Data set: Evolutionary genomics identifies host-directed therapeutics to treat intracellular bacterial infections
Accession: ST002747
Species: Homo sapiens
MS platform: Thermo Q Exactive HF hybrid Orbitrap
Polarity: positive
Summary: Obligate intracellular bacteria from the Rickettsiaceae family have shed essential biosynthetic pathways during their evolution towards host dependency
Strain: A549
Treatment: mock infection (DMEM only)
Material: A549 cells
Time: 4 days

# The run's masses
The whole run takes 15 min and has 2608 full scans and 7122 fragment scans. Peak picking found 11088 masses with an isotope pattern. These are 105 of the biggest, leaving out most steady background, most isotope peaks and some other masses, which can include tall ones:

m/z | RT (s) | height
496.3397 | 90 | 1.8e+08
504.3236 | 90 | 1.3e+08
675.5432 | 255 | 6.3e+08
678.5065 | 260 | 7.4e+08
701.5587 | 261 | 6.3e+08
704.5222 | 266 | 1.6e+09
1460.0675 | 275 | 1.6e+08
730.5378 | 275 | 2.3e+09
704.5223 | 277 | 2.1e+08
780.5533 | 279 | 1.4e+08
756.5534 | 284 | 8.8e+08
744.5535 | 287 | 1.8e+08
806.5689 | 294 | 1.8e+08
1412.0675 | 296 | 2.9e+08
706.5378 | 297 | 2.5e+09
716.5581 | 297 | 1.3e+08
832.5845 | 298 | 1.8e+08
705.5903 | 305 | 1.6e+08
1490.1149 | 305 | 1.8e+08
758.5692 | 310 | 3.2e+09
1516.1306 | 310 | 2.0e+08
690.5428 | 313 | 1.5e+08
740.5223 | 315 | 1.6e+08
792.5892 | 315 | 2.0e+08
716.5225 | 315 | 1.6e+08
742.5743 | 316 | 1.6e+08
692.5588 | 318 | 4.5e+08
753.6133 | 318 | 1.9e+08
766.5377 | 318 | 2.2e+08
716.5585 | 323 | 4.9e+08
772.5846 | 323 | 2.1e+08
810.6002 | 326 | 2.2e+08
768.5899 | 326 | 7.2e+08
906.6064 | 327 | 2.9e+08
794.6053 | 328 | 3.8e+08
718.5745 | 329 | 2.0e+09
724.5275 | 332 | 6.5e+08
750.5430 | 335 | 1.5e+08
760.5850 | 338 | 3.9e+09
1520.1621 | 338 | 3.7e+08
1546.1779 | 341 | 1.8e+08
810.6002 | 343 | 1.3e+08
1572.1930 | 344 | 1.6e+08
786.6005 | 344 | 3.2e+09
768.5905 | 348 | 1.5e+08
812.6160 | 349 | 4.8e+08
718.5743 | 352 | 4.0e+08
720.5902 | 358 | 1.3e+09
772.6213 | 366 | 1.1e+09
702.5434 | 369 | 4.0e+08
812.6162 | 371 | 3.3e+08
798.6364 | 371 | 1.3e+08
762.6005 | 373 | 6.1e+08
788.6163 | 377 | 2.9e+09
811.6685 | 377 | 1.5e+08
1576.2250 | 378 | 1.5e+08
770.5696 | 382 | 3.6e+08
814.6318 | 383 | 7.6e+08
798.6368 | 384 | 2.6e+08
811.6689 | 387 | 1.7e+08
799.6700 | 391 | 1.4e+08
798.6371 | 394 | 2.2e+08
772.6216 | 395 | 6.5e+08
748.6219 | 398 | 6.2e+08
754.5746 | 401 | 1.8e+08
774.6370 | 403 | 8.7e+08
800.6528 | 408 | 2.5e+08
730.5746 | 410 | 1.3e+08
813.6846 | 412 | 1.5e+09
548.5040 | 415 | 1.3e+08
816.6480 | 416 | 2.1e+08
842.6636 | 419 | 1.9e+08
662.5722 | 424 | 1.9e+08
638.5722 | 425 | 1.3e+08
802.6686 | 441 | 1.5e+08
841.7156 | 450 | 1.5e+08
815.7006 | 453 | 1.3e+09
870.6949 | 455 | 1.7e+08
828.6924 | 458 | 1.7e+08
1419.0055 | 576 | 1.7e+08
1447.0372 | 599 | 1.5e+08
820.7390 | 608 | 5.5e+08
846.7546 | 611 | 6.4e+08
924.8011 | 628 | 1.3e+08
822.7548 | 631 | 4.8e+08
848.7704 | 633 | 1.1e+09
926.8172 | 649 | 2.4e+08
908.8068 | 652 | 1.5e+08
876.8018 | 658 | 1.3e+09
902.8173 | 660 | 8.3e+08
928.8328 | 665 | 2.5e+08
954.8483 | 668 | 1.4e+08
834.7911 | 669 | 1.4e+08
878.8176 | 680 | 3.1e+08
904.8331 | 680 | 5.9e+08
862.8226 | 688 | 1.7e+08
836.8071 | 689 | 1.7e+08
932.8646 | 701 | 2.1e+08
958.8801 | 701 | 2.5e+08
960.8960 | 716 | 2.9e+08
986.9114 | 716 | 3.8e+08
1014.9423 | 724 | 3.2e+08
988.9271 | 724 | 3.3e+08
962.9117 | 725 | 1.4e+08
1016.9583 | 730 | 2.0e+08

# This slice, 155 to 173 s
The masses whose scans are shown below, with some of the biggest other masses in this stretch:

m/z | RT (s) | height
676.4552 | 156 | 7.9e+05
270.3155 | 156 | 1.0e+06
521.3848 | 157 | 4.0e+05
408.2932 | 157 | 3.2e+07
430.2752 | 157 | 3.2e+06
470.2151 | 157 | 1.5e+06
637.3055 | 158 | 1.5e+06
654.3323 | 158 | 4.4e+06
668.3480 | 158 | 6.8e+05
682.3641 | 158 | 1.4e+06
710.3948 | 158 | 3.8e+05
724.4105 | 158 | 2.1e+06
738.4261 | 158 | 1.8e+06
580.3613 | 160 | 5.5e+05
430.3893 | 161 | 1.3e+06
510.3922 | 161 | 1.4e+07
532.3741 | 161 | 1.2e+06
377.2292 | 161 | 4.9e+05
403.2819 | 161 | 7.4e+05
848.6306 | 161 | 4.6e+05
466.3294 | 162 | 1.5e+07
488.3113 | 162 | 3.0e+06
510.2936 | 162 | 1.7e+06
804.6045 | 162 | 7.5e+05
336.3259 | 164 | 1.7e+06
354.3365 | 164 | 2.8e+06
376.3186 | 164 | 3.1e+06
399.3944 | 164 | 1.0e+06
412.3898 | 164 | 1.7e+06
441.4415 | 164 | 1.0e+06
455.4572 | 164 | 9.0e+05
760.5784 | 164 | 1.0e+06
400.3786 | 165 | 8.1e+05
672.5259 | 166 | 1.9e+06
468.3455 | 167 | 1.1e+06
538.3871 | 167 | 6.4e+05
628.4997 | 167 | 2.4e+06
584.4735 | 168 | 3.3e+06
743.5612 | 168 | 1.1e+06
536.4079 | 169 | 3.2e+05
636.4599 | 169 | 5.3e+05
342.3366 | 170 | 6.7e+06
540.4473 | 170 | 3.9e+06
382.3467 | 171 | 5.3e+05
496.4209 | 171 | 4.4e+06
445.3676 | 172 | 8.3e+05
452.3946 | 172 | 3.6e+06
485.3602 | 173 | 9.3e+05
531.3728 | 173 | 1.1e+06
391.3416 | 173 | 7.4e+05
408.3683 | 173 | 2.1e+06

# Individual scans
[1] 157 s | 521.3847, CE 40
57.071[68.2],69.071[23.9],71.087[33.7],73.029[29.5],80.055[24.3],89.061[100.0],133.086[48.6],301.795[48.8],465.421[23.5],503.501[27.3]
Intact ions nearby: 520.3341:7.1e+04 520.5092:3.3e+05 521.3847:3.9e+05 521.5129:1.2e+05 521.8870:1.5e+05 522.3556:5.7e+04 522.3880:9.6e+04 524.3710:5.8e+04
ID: Low-mass fragments fit 89.061 C4H9O2+, 73.029 C3H5O2+, 69.071 C5H9+.

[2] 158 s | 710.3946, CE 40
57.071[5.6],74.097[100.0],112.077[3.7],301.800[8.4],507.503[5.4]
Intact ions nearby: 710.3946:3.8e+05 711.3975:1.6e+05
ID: Candidate ion formulas, none certain: C33H60NO15+, score 0.17. Low-mass fragments fit 74.097 C4H12N+.

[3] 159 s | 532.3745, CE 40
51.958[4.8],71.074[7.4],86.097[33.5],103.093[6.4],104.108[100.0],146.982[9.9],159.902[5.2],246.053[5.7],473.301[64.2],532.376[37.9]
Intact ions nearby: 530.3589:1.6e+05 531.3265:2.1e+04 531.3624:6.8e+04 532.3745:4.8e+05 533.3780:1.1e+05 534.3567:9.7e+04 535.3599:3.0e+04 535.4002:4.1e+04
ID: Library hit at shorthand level: LPC O-18:0 | C26H56NO6P | [M+Na]+.

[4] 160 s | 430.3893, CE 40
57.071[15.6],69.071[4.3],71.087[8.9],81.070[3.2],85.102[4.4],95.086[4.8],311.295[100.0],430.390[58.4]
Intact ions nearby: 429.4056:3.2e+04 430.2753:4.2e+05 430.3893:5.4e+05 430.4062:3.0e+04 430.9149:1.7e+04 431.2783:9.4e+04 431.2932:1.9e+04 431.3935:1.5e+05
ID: Fragment formulas: 95.086 C7H11+, 85.102 C6H13+, 71.087 C5H11+, 57.071 C4H9+. The ion is C25H52NO4+.

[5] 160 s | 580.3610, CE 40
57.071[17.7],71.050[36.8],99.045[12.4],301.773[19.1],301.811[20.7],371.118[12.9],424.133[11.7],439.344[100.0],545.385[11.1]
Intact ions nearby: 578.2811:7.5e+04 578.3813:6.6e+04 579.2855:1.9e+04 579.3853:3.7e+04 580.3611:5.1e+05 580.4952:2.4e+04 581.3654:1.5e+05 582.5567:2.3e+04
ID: The ion is C28H55NO9P+. Likely class: Glycerophospholipids.

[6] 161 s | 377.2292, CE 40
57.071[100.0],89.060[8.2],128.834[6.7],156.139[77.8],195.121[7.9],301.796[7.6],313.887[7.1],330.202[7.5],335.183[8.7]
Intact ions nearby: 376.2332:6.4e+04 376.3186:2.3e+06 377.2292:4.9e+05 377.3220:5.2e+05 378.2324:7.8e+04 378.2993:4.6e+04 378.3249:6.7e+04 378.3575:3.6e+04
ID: Low-mass fragments fit 156.139 C9H18NO+, 89.060 C4H9O2+. The spectrum may be mixed.

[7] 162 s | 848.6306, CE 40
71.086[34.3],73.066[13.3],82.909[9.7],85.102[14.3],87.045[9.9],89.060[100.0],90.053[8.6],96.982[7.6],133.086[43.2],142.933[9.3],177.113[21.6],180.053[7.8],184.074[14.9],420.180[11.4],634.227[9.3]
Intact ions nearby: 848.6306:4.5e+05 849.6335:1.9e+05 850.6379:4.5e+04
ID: C42H90NO15+; most likely C42H86O15 as [M+NH4]+. No structure assigned. Likely class: Organooxygen compounds.

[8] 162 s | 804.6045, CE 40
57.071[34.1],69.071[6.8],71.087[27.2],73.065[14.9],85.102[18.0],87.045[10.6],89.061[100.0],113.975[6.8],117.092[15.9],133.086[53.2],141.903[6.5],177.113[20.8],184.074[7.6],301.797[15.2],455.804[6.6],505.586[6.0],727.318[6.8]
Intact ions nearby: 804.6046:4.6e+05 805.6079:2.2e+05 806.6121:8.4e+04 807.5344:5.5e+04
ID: Assigned product ions: 133.086 C6H13O3+, 89.061 C4H9O2+, 57.071 C4H9+. [M+NH4]+ of C40H82O14; a weak lead is CCCCCCCCCCCCCCOCCOCCOCCOCCOCCOCCOCCOCCOCCOCCOCCOCCOCCO or something close to it.

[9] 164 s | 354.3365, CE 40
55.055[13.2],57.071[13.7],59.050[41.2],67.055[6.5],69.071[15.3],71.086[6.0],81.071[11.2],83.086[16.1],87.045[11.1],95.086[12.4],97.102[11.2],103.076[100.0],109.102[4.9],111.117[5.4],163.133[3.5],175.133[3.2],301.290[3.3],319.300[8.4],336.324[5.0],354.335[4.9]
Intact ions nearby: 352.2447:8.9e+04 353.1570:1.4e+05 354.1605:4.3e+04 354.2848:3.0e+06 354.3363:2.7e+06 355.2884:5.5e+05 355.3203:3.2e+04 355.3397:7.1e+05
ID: The ion is C22H44NO2+.

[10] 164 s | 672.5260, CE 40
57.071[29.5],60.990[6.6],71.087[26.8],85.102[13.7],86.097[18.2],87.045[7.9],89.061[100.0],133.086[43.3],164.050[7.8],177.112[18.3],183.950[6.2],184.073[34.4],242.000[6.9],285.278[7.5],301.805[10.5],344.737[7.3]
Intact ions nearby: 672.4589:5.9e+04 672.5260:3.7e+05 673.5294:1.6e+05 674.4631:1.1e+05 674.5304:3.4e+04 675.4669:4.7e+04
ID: Low-mass fragments fit 89.061 C4H9O2+, 86.097 C5H12N+, 85.102 C6H13+, 71.087 C5H11+, 57.071 C4H9+.

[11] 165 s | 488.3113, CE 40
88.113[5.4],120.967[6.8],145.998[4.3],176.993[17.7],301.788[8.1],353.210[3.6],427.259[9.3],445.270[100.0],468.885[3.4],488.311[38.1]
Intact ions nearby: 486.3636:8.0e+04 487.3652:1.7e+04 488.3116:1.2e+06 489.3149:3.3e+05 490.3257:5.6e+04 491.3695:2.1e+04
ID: The ion is C23H48NNaO6P+.

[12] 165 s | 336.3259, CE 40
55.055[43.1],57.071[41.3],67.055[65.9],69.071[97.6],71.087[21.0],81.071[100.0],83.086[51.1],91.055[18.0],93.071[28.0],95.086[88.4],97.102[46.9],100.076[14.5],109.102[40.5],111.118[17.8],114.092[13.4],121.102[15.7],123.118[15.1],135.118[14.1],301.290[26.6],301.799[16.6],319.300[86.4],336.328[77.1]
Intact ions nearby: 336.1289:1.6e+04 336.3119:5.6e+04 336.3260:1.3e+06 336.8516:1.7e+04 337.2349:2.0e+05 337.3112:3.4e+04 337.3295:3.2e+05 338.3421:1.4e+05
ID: Elutes with scan 9, and together they fit one molecule, C22H43NO2, as [M+H]+ there and [M+H-H2O]+ here. Without that clue: Fragments: 319.300 C22H39O+, 95.086 C7H11+, 81.071 C6H9+, 69.071 C5H9+. Tentatively the lipid FA 22:2 amide (C22H41NO, [M+H]+).

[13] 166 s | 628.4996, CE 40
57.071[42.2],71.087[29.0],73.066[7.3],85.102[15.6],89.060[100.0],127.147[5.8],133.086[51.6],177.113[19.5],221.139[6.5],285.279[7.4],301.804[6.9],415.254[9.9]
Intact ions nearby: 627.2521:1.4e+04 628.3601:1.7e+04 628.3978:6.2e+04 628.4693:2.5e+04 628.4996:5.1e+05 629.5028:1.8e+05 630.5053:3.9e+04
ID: C32H70NO10+; most likely C32H66O10 as [M+NH4]+. No structure assigned. Likely class: Organooxygen compounds.
Possible structures for C32H66O10 [M+NH4]+ (probability):
  CCCCCCCCCCCCCCOCCOCCOCCOCCOCCOCCOCCOCCOCCO: 0.50
  none of these: 0.50

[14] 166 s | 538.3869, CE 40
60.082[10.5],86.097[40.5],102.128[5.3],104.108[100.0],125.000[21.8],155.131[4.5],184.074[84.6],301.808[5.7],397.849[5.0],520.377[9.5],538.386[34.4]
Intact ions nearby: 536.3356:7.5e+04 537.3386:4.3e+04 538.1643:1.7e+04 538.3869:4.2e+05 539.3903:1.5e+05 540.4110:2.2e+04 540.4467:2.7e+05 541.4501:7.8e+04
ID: Fragments are those of a lysophosphatidylcholine. Mass fits LPC 19:0, C27H56NO7P, as [M+H]+.

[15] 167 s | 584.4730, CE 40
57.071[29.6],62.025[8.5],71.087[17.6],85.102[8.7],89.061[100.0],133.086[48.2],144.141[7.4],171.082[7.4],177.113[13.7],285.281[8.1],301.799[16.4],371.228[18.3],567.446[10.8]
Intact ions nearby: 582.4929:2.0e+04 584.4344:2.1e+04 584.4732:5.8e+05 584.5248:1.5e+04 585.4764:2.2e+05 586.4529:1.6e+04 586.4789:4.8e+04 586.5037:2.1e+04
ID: [M+NH4]+ of C30H62O9; a weak lead is CCCCCCCCCCCCCCOCCOCCOCCOCCOCCOCCOCCOCCO or something close to it. Likely class: Organooxygen compounds.
Possible structures for C30H62O9 [M+NH4]+ (probability):
  CCCCCCCCCCCCCCOCCOCCOCCOCCOCCOCCOCCOCCO: 0.42
  none of these: 0.58

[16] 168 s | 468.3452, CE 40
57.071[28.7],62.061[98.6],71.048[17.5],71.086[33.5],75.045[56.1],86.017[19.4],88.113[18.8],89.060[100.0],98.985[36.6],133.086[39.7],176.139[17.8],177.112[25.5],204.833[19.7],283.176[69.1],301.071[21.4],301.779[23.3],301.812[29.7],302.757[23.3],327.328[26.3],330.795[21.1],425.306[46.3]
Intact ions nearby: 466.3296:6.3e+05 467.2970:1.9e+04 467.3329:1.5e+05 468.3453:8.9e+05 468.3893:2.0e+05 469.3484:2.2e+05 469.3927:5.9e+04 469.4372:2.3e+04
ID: Tentatively the lipid LPE O-18:0 (C23H50NO6P, [M+H]+).

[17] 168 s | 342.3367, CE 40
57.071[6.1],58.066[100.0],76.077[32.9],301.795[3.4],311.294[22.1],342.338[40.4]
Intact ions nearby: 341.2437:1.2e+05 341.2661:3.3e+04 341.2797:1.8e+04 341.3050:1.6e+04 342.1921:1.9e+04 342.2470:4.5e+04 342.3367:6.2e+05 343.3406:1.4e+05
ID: Fragments: 76.077 C3H10NO+, 58.066 C3H8N+, 57.071 C4H9+. C21H44NO2+; most likely C21H43NO2 as [M+H]+. No structure assigned. Likely class: Fatty Acyls.
Possible structures for C21H43NO2 [M+H]+ (probability):
  N-(2-hydroxyethyl)-N-methyloctadecanamide, CCCCCCCCCCCCCCCCCC(=O)N(C)CCO: 0.07
  2-(methylamino)ethyl octadecanoate, CCCCCCCCCCCCCCCCCC(=O)OCCNC: 0.03
  none of these: 0.90

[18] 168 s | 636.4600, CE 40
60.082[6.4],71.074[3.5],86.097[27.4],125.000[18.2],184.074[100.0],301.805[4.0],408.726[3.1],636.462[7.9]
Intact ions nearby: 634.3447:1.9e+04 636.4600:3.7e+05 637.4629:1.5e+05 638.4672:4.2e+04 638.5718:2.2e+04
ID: PC 25:0, C33H66NO8P, [M+H]+; phosphatidylcholine by its class-specific fragments.

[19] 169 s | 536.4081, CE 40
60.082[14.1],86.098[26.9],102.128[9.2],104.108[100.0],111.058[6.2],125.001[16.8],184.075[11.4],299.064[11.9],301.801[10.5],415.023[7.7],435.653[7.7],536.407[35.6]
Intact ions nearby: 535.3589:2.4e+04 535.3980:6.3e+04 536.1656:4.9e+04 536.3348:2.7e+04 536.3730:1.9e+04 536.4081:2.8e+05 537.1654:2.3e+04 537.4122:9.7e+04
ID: Assigned product ions: 104.108 C5H14NO+, 86.098 C5H12N+. Likely the lipid LPC O-20:1 (C28H58NO6P, [M+H]+).

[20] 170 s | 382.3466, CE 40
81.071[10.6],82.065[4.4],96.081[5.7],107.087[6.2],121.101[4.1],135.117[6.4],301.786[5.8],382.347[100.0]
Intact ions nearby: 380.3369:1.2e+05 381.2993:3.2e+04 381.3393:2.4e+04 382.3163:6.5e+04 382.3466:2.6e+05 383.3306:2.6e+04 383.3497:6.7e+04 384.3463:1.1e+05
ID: Fragments: 135.117 C10H15+, 107.087 C8H11+, 81.071 C6H9+. Tentative composition C27H44N+.
Possible structures for C27H43N [M+H]+ (probability):
  C=C(C#N)CC(CCC(C)C1CC2C3CC4CCCC4(C)C3CC12C)C(C)C: 0.22
  C=C1CCC2C3CCC4CC(=CCC5CCN(C)C5)CCC4(C)C3CCC12C: 0.03
  none of these: 0.75

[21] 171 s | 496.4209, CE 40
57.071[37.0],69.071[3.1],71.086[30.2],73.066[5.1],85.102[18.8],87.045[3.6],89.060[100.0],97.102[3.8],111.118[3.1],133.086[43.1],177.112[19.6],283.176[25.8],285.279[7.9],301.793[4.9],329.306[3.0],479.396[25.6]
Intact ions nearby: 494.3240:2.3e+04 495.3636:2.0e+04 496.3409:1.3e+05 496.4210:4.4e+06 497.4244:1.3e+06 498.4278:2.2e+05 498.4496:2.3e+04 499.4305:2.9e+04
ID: C26H58NO7+; most likely C26H54O7 as [M+NH4]+. No structure assigned. Likely class: Organooxygen compounds.
Possible structures for C26H54O7 [M+NH4]+ (probability):
  3,6,9,12,15,18-Hexaoxadotriacontan-1-ol, CCCCCCCCCCCCCCOCCOCCOCCOCCOCCOCCO: 0.55
  none of these: 0.45

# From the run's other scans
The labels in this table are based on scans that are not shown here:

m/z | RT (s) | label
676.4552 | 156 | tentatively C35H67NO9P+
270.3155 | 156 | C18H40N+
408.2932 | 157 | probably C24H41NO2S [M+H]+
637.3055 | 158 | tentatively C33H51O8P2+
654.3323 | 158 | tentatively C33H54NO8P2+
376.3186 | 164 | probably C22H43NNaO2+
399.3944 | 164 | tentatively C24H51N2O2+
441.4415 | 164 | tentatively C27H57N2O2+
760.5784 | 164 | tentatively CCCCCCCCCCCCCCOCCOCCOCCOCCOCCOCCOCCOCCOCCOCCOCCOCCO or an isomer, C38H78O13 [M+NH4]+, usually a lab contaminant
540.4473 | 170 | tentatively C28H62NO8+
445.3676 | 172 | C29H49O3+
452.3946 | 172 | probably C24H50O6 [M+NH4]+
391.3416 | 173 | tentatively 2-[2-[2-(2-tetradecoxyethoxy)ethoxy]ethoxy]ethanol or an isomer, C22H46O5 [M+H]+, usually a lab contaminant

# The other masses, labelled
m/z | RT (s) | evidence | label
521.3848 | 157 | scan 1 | no label
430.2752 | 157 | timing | probably [M+Na]+ of the molecule that gives 408.2932 (C24H41NO2S)
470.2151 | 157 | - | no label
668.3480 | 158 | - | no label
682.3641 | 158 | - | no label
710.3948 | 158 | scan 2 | no label
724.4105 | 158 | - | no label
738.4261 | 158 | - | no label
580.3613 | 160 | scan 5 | C28H55NO9P+
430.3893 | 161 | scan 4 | probably C25H52NO4+
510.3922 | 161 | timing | probably [M+H]+ of the molecule that gives 532.3741 (putatively LPC O-18:0)
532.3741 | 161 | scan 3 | putatively LPC O-18:0, C26H56NO6P [M+Na]+
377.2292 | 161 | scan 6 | no label
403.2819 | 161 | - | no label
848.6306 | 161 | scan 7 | probably C42H86O15 [M+NH4]+
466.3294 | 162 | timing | probably [M+H]+ of the molecule that gives 488.3113 (C23H48NO6P)
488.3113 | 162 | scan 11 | probably C23H48NNaO6P+, which with 466.3294 and 510.2936 fits [M+Na]+ of C23H48NO6P
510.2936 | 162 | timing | probably [M+2Na-H]+ of the molecule that gives 488.3113 (C23H48NO6P)
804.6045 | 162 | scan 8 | tentatively CCCCCCCCCCCCCCOCCOCCOCCOCCOCCOCCOCCOCCOCCOCCOCCOCCOCCO or an isomer, C40H82O14 [M+NH4]+, usually a lab contaminant
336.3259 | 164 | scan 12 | tentatively FA 22:2 amide, C22H41NO [M+H]+, usually a lab contaminant
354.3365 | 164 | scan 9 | C22H44NO2+
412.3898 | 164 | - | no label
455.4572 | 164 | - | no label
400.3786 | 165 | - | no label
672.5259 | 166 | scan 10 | no label
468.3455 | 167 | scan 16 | tentatively LPE O-18:0, C23H50NO6P [M+H]+
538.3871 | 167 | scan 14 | LPC 19:0, C27H56NO7P [M+H]+
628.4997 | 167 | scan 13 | probably C32H66O10 [M+NH4]+
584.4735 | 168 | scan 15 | tentatively CCCCCCCCCCCCCCOCCOCCOCCOCCOCCOCCOCCOCCO or an isomer, C30H62O9 [M+NH4]+, usually a lab contaminant
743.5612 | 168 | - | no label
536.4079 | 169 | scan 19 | likely LPC O-20:1, C28H58NO6P [M+H]+
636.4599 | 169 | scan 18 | PC 25:0, C33H66NO8P [M+H]+
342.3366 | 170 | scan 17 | probably C21H43NO2 [M+H]+
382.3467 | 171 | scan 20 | tentatively C27H44N+
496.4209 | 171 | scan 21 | probably C26H54O7 [M+NH4]+
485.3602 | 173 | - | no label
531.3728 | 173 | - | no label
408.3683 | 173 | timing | probably [M+NH4]+ of the molecule that gives 391.3416 (C22H46O5), usually a lab contaminant

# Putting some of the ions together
- At 157 s, 2 masses probably come from one molecule, C24H41NO2S: 408.2932 [M+H]+ and 430.2752 [M+Na]+.
- At 161 s, 2 masses probably come from one molecule, putatively LPC O-18:0 (C26H56NO6P): 532.3741 [M+Na]+ and 510.3922 [M+H]+.
- At 162 s, 3 masses probably come from one molecule, C23H48NO6P: 488.3113 [M+Na]+, 466.3294 [M+H]+ and 510.2936 [M+2Na-H]+.
- At 173 s, 2 masses probably come from one molecule, tentatively 2-[2-[2-(2-tetradecoxyethoxy)ethoxy]ethoxy]ethanol or an isomer (C22H46O5), usually a lab contaminant: 391.3416 [M+H]+ and 408.3683 [M+NH4]+.